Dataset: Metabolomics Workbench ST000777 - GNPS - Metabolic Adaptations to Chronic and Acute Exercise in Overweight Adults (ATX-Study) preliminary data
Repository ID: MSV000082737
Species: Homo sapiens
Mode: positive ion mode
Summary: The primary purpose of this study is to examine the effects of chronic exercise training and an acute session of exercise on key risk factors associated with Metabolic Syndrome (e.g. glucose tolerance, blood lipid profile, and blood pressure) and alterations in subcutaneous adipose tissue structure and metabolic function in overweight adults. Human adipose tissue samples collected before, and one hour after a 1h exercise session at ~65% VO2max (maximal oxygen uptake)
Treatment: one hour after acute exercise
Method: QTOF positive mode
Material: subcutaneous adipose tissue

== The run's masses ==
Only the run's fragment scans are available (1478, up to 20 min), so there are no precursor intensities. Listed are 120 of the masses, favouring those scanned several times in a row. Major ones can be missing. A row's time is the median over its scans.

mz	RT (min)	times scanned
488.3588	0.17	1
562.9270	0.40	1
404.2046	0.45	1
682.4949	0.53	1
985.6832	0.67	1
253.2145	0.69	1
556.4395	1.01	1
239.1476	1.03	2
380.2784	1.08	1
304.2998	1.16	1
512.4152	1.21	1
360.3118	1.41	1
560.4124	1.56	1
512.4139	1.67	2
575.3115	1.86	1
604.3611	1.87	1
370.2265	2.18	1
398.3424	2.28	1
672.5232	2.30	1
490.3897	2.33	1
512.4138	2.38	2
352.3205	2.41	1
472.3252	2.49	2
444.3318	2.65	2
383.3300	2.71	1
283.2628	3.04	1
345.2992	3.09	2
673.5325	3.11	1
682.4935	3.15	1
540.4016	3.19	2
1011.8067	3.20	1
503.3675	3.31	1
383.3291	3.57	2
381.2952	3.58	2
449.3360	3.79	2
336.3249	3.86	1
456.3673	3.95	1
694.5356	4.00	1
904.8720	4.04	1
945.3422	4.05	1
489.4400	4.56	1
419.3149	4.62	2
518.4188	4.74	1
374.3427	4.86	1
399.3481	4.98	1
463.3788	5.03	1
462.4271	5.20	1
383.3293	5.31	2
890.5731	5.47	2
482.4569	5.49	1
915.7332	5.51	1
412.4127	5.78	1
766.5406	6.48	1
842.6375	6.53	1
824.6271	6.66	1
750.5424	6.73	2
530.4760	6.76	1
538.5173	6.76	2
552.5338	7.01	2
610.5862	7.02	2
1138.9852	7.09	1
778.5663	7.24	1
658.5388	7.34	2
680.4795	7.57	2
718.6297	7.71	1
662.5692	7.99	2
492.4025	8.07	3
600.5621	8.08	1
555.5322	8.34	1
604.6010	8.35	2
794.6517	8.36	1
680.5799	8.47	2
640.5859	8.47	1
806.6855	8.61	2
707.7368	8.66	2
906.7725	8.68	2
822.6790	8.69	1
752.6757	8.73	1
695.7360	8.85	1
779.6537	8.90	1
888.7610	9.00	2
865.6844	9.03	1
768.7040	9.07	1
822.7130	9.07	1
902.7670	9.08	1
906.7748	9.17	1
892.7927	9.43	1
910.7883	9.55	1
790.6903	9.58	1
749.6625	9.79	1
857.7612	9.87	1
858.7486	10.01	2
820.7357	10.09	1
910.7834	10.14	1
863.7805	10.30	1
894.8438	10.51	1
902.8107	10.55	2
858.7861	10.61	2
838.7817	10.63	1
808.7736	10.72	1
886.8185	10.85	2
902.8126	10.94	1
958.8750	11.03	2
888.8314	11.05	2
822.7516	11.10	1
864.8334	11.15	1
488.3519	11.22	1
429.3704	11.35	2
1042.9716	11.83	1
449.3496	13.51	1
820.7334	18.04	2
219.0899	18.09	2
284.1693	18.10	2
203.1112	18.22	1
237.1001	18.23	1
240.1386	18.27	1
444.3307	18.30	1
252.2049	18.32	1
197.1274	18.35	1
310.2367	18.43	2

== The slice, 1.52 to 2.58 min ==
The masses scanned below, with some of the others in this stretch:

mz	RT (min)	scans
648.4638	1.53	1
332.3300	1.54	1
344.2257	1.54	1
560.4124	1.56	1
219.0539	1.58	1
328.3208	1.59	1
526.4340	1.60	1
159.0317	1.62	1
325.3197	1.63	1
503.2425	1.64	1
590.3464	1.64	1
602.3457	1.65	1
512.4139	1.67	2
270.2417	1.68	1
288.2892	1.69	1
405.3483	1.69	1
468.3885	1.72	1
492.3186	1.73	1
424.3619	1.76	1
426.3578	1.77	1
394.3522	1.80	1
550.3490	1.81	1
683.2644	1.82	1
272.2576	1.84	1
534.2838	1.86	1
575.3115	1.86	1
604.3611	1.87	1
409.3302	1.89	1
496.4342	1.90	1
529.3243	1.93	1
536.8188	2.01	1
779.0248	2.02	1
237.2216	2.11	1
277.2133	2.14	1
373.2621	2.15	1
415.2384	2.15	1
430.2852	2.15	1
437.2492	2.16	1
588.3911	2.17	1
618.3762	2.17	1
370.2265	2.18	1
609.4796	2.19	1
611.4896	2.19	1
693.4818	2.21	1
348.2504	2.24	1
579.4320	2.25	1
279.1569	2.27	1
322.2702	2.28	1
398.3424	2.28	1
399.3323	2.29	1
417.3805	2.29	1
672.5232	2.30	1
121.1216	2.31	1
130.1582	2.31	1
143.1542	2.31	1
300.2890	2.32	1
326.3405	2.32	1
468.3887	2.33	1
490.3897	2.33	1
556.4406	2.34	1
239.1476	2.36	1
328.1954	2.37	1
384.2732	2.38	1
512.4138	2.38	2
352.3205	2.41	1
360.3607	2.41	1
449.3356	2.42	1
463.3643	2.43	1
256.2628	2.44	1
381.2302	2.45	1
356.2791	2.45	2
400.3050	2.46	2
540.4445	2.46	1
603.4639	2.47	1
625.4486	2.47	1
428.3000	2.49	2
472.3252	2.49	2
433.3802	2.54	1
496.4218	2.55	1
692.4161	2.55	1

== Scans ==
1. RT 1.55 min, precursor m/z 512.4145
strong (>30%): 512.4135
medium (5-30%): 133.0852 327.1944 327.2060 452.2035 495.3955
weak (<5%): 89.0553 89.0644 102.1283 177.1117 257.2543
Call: Best ion formula, uncertain: C26H58NO8+. This scan alone may not settle the call.

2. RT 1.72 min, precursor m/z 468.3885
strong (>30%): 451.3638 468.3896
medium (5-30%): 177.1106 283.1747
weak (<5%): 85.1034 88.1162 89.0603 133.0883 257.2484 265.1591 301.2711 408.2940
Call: [M+NH4]+ of C24H50O7; a weak lead is Hexaethylene glycol monododecyl ether, CCCCCCCCCCCCOCCOCCOCCOCCOCCOCCO or something close to it. Estimated probability 0.67. Likely class: Organooxygen compounds.
Annotated peaks: 257.2484 C16H33O2+; 283.1747 C12H27O7+ loss of C12H27N; 451.3638 C24H51O7+ loss of NH3; 468.3896 precursor

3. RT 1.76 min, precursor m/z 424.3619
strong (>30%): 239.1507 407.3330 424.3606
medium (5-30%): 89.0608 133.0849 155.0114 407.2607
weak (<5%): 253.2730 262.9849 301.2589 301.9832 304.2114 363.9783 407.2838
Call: Best ion formula, uncertain: C22H50NO6+. This spectrum alone may not be enough to confirm it.

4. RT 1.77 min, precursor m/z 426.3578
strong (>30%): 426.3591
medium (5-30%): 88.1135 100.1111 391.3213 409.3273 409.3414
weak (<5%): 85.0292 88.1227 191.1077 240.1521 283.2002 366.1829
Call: Losses from the precursor: H2O + NH3 to 391.3213. Small ions: 85.0292 C4H5O2+.

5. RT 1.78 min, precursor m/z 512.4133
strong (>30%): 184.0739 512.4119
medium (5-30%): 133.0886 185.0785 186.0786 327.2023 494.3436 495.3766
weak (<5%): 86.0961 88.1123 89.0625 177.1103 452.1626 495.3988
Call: Small ions: 88.1123 C5H14N+, 86.0961 C5H12N+.

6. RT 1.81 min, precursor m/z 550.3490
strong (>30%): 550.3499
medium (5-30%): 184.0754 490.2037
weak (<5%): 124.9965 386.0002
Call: Composition C27H53NO8P+; not identified further. Estimated probability 0.95.
Annotated peaks: 184.0754 C12H10NO+; 550.3499 precursor

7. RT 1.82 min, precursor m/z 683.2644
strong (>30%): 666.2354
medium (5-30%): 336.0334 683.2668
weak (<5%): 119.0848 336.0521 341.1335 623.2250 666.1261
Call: Candidate ion formulas, none certain: C37H39N4O9+, score 0.11.

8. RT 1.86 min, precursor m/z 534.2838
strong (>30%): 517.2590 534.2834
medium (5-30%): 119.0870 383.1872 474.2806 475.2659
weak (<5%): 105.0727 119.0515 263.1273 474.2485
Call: Candidate ion formulas, none certain: C33H41FNO2S+, score 0.13. Losses from the precursor: NH3 to 517.2590.

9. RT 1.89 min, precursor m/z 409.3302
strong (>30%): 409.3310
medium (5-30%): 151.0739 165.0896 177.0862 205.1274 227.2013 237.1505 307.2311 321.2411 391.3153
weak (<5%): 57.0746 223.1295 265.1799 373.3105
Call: Losses from the precursor: 2 H2O to 373.3105.

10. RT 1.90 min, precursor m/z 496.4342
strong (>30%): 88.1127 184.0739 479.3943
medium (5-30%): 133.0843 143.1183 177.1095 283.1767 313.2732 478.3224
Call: Small ions: 143.1183 C7H15N2O+, 88.1127 C5H14N+.

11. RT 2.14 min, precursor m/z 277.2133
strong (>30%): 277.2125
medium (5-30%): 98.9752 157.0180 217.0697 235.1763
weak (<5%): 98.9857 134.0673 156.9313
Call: Composition C16H30NaO2+; not identified further. This ion alone may not settle the call.

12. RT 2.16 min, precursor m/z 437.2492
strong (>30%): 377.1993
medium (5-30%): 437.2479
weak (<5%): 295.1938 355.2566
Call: Best ion formula, uncertain: C22H38NaO7+. Much of the strong signal is not assigned to this ion.

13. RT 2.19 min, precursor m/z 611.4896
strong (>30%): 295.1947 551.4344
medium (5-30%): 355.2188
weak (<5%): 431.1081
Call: Candidate ion formulas, none certain: C42H63N2O+, score 0.13.

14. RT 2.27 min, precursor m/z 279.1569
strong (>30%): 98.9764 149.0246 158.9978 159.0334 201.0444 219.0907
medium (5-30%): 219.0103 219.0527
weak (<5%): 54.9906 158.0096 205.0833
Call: Likely calcium adduct ion: CaC10H27N2O4+. Estimated probability 0.73.

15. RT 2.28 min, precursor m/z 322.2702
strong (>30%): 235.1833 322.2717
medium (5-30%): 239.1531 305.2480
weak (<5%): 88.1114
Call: Best ion formula, uncertain: C18H37NNaO2+. This ion alone may not settle the call.

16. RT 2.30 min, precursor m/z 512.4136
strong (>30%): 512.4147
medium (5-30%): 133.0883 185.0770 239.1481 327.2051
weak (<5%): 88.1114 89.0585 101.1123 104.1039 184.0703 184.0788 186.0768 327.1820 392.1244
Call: Best ion formula, uncertain: C26H58NO8+. This scan alone may not settle the call.

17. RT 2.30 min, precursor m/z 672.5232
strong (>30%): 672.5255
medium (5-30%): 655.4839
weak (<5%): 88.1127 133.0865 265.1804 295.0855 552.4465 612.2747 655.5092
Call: Candidate ion formulas, none certain: C38H74NO6S+, score 0.09. Small ions: 133.0865 C6H13O3+, 88.1127 C5H14N+.

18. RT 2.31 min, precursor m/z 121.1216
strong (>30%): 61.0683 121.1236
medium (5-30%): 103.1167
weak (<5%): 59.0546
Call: Best ion formula, uncertain: C6H17O2+. Much of the strong signal is not assigned to this ion.

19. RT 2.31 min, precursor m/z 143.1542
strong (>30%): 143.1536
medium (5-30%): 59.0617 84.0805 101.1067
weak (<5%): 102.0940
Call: Ion C8H19N2+, likely [M+H]+ of C8H18N2; structure open. Estimated probability 0.87.
Candidates for C8H18N2 [M+H]+, with the chance of each: N,N'-di(propan-2-yl)ethene-1,2-diamine, CC(C)NC=CNC(C)C: 0.06; N,N'-di(propan-2-yl)ethanimidamide, CC(=NC(C)C)NC(C)C: 0.06; none of these: 0.88
Annotated peaks: 84.0805 C5H10N+ loss of C3H9N; 101.1067 C5H13N2+ loss of C3H6; 143.1536 precursor

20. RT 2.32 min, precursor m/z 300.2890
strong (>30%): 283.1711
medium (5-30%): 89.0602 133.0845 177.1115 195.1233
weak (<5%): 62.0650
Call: Best ion formula, uncertain: C18H38NO2+. Much of the strong signal is not assigned to this ion.

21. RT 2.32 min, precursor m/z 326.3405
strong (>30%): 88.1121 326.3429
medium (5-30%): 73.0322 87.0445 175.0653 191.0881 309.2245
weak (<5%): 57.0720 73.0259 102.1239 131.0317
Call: Best ion formula, uncertain: C21H44NO+.

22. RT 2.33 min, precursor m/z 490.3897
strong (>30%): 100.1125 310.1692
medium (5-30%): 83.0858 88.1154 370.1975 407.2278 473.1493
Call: Best ion formula, uncertain: C30H52NO4+. This scan alone may not settle the call.

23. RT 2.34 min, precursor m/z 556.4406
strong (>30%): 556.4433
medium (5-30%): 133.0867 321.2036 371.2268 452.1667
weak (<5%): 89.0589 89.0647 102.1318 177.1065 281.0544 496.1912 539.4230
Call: Ion C28H62NO9+, likely [M+NH4]+ of C28H58O9; structure open. Estimated probability 0.77. Likely class: Organooxygen compounds. This scan alone may not settle the call.
Candidates for C28H58O9 [M+NH4]+, with the chance of each: Octaethylene glycol monododecyl ether, CCCCCCCCCCCCOCCOCCOCCOCCOCCOCCOCCOCCO: 0.37; none of these: 0.63
Annotated peaks: 89.0589 C4H9O2+; 133.0867 C6H13O3+; 371.2268 C16H35O9+ loss of C12H27N; 556.4433 precursor

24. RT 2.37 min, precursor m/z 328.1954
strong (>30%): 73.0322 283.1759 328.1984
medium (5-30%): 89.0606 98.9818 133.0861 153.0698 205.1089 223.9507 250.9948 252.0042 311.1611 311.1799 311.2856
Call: Tentatively O=COCCOCCOCCOCCOCCOCCO (C13H26O8, [M+NH4]+). This scan alone may not settle the call. Estimated probability 0.65.
Candidates for C13H26O8 [M+NH4]+, with the chance of each: O=COCCOCCOCCOCCOCCOCCO: 0.65; none of these: 0.35
Annotated peaks: 89.0606 C4H9O2+; 133.0861 C6H13O3+ loss of C7H17NO5; 153.0698 C12H9+; 283.1759 C12H27O7+ loss of CH3NO; 328.1984 precursor

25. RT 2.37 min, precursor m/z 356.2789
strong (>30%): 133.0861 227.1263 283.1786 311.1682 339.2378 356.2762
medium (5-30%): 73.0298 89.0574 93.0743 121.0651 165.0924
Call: Composition C20H38NO4+; not identified further.

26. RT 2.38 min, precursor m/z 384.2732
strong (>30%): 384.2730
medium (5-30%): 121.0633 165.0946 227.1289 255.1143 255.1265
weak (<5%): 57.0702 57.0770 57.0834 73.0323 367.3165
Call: Composition C21H38NO5+; not identified further. This scan alone may not settle the call.

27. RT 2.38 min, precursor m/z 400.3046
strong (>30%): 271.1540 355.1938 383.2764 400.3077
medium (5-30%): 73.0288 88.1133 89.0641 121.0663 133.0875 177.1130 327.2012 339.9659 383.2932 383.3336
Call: Composition C22H42NO5+; not identified further. This scan alone may not settle the call.

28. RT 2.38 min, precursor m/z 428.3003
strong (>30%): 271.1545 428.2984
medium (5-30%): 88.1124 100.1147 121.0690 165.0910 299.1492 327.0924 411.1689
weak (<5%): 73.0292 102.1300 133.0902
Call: Small ions: 88.1124 C5H14N+, 73.0292 C3H5O2+.

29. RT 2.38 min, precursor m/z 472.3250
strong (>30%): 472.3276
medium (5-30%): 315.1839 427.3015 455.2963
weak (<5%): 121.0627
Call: Best ion formula, uncertain: C25H46NO7+. This scan alone may not settle the call.

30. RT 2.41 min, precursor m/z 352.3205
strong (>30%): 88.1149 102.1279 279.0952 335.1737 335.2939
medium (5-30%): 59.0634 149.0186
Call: Best ion formula, uncertain: C22H42NO2+.

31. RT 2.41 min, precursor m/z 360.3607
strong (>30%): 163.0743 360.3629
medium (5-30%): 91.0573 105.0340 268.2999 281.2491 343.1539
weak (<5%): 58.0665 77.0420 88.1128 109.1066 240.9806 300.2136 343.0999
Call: Composition C25H46N+; not identified further.

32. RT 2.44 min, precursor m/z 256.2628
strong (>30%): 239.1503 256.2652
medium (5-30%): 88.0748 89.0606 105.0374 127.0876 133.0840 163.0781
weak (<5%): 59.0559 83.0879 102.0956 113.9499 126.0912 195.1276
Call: Best ion formula, uncertain: C16H34NO+. This spectrum alone may not be enough to confirm it.

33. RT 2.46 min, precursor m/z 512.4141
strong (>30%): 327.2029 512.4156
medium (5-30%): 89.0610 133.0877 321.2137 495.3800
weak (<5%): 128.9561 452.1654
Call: Best ion formula, uncertain: C26H58NO8+. This scan alone may not settle the call.

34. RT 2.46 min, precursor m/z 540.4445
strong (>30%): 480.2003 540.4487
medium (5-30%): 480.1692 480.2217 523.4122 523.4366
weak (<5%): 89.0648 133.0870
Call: Composition C28H62NO8+; not identified further. This scan alone may not settle the call.

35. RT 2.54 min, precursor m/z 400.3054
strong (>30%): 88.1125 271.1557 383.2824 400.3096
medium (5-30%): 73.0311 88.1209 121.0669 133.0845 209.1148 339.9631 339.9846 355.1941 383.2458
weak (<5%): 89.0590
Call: Small ions: 88.1125 C5H14N+.

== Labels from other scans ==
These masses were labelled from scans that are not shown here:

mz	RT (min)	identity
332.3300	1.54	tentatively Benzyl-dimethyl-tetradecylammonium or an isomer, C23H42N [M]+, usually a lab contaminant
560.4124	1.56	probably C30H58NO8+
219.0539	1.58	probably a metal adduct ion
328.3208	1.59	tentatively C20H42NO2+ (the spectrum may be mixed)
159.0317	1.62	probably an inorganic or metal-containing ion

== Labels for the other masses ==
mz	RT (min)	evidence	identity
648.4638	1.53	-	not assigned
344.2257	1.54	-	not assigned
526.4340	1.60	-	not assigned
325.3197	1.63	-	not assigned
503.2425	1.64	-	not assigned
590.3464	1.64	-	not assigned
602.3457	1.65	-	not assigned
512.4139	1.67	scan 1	tentatively C26H58NO8+, in a PEG-type series, so probably a contaminant
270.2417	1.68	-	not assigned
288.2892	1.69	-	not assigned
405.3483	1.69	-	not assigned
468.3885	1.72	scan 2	tentatively Hexaethylene glycol monododecyl ether or an isomer, C24H50O7 [M+NH4]+, usually a lab contaminant
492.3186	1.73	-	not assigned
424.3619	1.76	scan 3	tentatively C22H50NO6+, in a PEG-type series, so probably a contaminant
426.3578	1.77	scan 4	not assigned
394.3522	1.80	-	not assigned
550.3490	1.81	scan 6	C27H53NO8P+
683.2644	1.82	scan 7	not assigned
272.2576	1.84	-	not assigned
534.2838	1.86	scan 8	not assigned
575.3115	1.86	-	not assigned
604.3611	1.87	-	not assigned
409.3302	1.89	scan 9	not assigned
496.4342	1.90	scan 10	not assigned
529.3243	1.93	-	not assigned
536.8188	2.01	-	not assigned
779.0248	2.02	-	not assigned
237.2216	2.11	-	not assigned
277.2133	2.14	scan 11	probably C16H30NaO2+
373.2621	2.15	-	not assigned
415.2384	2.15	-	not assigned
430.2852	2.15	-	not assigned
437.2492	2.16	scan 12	tentatively C22H38NaO7+ (the spectrum may be mixed)
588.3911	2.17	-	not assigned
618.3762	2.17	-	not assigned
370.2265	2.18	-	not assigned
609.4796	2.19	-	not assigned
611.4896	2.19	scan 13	not assigned
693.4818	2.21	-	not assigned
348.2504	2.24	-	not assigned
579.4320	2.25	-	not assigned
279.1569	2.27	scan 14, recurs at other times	probably a calcium adduct ion (perhaps background, or a peak's tail)
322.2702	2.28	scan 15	tentatively C18H37NNaO2+
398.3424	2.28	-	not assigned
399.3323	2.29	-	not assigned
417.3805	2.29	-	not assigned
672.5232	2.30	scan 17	not assigned
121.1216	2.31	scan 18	tentatively C6H17O2+ (the spectrum may be mixed)
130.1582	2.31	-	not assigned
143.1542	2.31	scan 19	probably C8H18N2 [M+H]+
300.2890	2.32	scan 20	tentatively C18H38NO2+ (the spectrum may be mixed)
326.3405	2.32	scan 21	tentatively C21H44NO+
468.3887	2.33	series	probably a PEG-type polymer or detergent, in a series 44.026 Da apart in neutral mass
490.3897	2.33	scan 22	tentatively C30H52NO4+
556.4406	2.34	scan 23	probably C28H58O9 [M+NH4]+, in a PEG-type series, so probably a contaminant
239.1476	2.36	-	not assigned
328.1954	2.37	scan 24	tentatively O=COCCOCCOCCOCCOCCOCCO, C13H26O8 [M+NH4]+, usually a lab contaminant
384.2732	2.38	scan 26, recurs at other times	probably C21H38NO5+ (perhaps background, or a peak's tail)
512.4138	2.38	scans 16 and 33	tentatively C26H58NO8+, in a PEG-type series, so probably a contaminant
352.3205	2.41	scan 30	tentatively C22H42NO2+
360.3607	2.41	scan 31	probably C25H46N+
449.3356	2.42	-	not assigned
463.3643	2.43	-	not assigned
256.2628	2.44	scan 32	tentatively C16H34NO+
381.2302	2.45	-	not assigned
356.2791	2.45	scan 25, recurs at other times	probably C20H38NO4+ (perhaps background, or a peak's tail)
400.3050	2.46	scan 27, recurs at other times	probably C22H42NO5+ (perhaps background, or a peak's tail)
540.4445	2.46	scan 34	probably C28H62NO8+
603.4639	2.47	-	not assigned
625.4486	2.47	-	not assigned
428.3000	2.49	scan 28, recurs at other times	not assigned (perhaps background, or a peak's tail)
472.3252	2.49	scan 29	tentatively C25H46NO7+
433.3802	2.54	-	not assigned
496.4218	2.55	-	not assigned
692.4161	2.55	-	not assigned